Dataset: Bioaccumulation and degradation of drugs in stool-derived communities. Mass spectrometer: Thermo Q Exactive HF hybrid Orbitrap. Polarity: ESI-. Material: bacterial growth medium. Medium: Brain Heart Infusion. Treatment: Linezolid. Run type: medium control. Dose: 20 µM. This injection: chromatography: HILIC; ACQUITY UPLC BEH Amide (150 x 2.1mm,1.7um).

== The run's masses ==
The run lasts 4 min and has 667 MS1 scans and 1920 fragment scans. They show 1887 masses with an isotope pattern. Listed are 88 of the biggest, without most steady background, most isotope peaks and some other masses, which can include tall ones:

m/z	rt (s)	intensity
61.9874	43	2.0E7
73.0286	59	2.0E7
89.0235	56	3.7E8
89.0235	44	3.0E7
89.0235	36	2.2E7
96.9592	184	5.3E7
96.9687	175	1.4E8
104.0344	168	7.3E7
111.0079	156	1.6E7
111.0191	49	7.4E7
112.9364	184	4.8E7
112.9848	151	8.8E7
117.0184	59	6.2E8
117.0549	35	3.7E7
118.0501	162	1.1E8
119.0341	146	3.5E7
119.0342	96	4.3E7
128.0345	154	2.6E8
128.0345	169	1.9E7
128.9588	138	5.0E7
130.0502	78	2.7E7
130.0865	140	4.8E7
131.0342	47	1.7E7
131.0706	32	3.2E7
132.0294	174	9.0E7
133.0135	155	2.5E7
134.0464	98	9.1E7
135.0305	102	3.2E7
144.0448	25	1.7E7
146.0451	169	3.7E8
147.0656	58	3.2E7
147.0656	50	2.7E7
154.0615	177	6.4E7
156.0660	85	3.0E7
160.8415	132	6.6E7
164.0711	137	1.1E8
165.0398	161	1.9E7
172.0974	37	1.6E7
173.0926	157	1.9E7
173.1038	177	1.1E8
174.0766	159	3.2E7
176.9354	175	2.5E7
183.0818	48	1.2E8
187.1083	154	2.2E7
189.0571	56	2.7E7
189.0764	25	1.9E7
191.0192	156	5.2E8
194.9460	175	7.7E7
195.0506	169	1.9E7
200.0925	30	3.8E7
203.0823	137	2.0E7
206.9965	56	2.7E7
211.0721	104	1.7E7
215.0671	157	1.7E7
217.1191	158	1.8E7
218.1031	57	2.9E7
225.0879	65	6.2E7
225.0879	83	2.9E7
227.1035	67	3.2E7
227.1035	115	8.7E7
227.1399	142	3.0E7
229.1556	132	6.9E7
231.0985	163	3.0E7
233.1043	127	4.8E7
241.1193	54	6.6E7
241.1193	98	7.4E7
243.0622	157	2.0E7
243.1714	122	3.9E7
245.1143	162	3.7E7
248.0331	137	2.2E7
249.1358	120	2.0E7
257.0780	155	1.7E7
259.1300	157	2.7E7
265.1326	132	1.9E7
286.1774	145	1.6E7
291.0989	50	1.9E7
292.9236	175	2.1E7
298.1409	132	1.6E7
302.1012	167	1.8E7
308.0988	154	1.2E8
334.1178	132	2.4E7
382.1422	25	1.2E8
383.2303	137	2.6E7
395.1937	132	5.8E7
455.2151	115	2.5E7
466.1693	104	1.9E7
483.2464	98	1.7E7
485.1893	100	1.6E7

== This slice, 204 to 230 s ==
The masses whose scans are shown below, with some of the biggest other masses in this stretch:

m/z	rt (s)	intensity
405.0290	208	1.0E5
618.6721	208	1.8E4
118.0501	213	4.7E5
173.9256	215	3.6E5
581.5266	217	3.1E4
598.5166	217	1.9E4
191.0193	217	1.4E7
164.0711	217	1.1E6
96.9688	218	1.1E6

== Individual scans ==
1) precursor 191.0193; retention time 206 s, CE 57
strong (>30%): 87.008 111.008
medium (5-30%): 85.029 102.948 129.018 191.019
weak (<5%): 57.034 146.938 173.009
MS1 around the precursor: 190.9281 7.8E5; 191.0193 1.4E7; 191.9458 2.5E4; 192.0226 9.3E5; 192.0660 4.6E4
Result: [M-H]-, C6H8O7, O=C(O)CC(O)(CC(=O)O)C(=O)O, Citric acid [level 2] Stereochemistry is not determined. (Organic acids and derivatives > Carboxylic acids and derivatives).
Fragment ions:
- 191.019: C6H7O7- precursor
- 173.009: C6H5O6-
- 129.018: C5H5O4-
- 111.008: C5H3O3-
- 87.008: C3H3O3-
- 85.029: C4H5O2-
- 57.034: C3H5O-

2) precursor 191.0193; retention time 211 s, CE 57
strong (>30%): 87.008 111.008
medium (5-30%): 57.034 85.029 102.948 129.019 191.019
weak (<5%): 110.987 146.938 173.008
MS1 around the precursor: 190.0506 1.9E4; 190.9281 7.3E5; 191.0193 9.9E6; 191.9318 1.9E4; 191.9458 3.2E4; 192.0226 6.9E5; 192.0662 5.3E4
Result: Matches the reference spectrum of Citric acid. Formula C6H8O7, ion [M-H]-, structure O=C(O)CC(O)(CC(=O)O)C(=O)O. No standard was run, so an isomer is possible. (Organic acids and derivatives / Carboxylic acids and derivatives).
Fragment ions:
- 191.019: C6H7O7- precursor
- 173.008: C6H5O6-
- 129.019: C5H5O4-
- 111.008: C5H3O3-
- 87.008: C3H3O3-
- 85.029: C4H5O2-
- 57.034: C3H5O-

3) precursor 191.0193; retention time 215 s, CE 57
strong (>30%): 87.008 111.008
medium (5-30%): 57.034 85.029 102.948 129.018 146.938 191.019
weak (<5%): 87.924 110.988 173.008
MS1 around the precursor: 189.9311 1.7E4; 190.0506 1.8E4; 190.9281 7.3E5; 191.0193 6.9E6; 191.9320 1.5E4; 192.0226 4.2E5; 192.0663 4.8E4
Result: [M-H]- of Citric acid (C6H8O7); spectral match. O=C(O)CC(O)(CC(=O)O)C(=O)O. Class: Carboxylic acids and derivatives.
Fragment ions:
- 191.019: C6H7O7- precursor
- 173.008: C6H5O6-
- 129.018: C5H5O4-
- 111.008: C5H3O3-
- 87.008: C3H3O3-
- 85.029: C4H5O2-
- 57.034: C3H5O-

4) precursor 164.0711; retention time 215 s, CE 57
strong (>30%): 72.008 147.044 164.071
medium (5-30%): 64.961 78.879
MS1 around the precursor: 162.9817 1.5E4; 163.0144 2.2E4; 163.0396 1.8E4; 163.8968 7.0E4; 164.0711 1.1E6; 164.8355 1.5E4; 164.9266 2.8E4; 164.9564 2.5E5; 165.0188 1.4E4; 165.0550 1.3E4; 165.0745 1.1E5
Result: Likely formula C9H11NO2 ([M-H]-, ion C9H10NO2-).
Fragment ions:
- 164.071: C9H10NO2- precursor
- 147.044: C9H7O2-
- 72.008: C2H2NO2-

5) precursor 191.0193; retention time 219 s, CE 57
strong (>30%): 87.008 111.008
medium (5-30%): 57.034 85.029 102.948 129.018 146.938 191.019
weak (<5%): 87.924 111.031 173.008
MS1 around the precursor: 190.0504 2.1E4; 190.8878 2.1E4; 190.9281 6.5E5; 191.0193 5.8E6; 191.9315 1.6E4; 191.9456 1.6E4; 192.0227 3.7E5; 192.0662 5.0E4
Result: Citric acid, C6H8O7, [M-H]-, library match (level 2). SMILES O=C(O)CC(O)(CC(=O)O)C(=O)O. Belongs to Carboxylic acids and derivatives.
Fragment ions:
- 191.019: C6H7O7- precursor
- 173.008: C6H5O6-
- 129.018: C5H5O4-
- 111.008: C5H3O3-
- 87.008: C3H3O3-
- 85.029: C4H5O2-
- 57.034: C3H5O-

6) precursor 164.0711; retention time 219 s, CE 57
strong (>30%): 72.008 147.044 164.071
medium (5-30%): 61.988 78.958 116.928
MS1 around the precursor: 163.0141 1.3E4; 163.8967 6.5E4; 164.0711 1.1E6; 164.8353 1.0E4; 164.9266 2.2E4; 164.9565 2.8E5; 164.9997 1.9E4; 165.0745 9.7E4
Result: C9H11NO2, seen as [M-H]-; assigned to Phenylalanine, NC(Cc1ccccc1)C(=O)O. Likely class: Carboxylic acids and derivatives.
Fragment ions:
- 164.071: C9H10NO2- precursor
- 147.044: C9H7O2-
- 72.008: C2H2NO2-
Chance of each structure for C9H11NO2 [M-H]-:
- Phenylalanine, NC(Cc1ccccc1)C(=O)O, p=0.97
- not listed, p=0.03

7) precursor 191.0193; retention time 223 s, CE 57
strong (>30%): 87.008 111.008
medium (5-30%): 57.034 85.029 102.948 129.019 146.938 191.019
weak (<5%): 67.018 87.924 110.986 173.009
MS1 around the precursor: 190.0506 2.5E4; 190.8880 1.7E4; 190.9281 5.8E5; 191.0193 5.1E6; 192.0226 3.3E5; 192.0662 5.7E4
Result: [M-H]- of Citric acid (C6H8O7); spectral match. O=C(O)CC(O)(CC(=O)O)C(=O)O Regioisomers cannot be ruled out by MS2. Class: Organic acids and derivatives / Carboxylic acids and derivatives.
Fragment ions:
- 191.019: C6H7O7- precursor
- 173.009: C6H5O6-
- 129.019: C5H5O4-
- 111.008: C5H3O3-
- 87.008: C3H3O3-
- 85.029: C4H5O2-
- 57.034: C3H5O-

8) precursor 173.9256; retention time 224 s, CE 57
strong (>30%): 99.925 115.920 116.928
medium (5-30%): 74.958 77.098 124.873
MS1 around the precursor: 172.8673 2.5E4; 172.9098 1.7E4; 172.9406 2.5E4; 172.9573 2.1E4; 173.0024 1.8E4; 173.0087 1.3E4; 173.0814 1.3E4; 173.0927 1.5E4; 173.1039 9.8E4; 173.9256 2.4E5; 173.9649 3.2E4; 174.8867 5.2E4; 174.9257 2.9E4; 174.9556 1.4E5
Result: Reads as metal adduct ion.

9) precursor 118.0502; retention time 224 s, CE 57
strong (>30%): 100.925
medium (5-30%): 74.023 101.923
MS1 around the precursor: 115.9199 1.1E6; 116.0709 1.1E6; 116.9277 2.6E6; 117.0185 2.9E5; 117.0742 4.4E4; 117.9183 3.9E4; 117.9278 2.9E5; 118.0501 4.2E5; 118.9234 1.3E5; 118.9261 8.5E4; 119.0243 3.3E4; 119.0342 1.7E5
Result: The ion is C4H8NO3-. A better scan would help confirm this.

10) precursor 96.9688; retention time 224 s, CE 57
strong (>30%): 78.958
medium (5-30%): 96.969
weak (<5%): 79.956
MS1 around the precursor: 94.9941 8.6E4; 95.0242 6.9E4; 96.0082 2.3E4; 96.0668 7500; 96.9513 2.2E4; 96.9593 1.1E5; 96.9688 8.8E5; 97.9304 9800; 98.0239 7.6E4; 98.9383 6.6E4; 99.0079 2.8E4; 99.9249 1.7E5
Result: Best ion formula, uncertain: CH2ClO3-. A better scan would help confirm this.
Fragment ions:
- 96.969: CH2ClO3- precursor
- 78.958: CClO2-

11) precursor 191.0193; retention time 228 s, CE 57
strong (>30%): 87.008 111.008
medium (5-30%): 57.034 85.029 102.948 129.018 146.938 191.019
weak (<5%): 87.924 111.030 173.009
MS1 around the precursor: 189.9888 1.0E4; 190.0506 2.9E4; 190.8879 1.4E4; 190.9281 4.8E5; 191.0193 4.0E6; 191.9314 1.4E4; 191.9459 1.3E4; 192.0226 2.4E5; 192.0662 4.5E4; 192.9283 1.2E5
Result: Level 2: Citric acid | C6H8O7 | [M-H]- | O=C(O)CC(O)(CC(=O)O)C(=O)O Regioisomers cannot be ruled out by MS2. Compound class: Organic acids and derivatives > Carboxylic acids and derivatives.
Fragment ions:
- 191.019: C6H7O7- precursor
- 173.009: C6H5O6-
- 129.018: C5H5O4-
- 111.008: C5H3O3-
- 87.008: C3H3O3-
- 85.029: C4H5O2-
- 57.034: C3H5O-

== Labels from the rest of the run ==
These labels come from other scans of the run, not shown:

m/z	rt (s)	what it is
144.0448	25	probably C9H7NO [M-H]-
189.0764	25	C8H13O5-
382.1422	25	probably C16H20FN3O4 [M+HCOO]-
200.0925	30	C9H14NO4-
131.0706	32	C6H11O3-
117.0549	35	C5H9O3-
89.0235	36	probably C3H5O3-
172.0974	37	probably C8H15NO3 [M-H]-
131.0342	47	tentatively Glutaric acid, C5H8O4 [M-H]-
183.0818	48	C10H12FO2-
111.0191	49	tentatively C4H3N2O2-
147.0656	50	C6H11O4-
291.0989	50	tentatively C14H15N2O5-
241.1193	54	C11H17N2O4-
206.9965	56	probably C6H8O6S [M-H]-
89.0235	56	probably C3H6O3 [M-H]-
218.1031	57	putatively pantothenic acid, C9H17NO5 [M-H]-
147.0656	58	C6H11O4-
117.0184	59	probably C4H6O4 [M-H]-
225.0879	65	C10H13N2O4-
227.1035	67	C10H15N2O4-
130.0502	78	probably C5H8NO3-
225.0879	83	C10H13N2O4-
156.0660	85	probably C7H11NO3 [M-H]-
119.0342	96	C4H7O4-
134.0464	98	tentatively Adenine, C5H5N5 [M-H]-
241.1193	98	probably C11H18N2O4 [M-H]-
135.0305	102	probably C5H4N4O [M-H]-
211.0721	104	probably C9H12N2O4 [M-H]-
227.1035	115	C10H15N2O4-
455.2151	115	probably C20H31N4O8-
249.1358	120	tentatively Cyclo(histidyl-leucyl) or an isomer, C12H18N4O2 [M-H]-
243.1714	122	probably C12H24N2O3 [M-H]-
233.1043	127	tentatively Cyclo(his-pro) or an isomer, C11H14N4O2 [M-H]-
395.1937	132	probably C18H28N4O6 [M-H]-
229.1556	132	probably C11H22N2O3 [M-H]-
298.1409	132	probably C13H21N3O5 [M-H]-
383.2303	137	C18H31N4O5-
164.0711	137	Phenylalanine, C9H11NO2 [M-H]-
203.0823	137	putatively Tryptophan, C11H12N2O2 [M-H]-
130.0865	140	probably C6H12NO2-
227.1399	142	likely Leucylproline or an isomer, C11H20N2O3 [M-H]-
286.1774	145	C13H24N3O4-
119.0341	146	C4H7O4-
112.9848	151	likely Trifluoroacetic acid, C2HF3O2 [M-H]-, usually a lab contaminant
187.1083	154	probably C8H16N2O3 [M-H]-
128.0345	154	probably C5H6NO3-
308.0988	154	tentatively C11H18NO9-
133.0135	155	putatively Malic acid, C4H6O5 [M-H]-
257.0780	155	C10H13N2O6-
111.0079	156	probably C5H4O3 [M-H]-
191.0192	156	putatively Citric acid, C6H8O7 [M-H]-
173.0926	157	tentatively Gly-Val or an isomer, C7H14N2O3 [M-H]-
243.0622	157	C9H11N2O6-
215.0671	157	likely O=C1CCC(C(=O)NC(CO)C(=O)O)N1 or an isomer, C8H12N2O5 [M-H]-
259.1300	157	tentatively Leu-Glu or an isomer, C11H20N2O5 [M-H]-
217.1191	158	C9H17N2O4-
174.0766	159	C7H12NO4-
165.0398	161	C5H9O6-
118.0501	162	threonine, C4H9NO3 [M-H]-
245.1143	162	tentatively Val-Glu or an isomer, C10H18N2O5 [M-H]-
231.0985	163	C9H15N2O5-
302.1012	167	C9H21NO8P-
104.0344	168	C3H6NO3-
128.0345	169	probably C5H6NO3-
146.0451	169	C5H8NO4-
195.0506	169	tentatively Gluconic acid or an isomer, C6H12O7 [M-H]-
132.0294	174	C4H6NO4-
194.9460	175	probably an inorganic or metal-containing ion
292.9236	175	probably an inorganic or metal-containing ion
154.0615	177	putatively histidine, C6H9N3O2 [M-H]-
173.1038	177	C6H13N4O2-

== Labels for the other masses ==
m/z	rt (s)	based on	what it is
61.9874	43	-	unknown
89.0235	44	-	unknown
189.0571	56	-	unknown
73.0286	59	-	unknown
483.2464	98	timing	probably [2M-H]- of the molecule that gives 241.1193 (C11H18N2O4)
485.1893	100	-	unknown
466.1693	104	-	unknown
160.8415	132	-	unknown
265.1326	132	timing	probably [M+Cl]- of the molecule that gives 229.1556 (C11H22N2O3)
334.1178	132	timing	probably [M+Cl]- of the molecule that gives 298.1409 (C13H21N3O5)
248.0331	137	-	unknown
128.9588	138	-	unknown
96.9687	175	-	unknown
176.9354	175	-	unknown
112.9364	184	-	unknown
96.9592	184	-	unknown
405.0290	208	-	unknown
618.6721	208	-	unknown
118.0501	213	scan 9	probably C4H8NO3-
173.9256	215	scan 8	probably a metal adduct ion
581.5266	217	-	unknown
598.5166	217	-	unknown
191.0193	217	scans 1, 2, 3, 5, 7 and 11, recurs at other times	putatively Citric acid, C6H8O7 [M-H]- (perhaps background, or a peak's tail)
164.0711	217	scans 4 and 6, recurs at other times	Phenylalanine, C9H11NO2 [M-H]- (perhaps background, or a peak's tail)
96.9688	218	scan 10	tentatively CH2ClO3-

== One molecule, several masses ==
- At 98 s, 2 masses probably come from one molecule, C11H18N2O4: 241.1193 [M-H]- and 483.2464 [2M-H]-.
- At 132 s, 2 masses probably come from one molecule, C11H22N2O3: 229.1556 [M-H]- and 265.1326 [M+Cl]-.
- At 132 s, 2 masses probably come from one molecule, C13H21N3O5: 298.1409 [M-H]- and 334.1178 [M+Cl]-.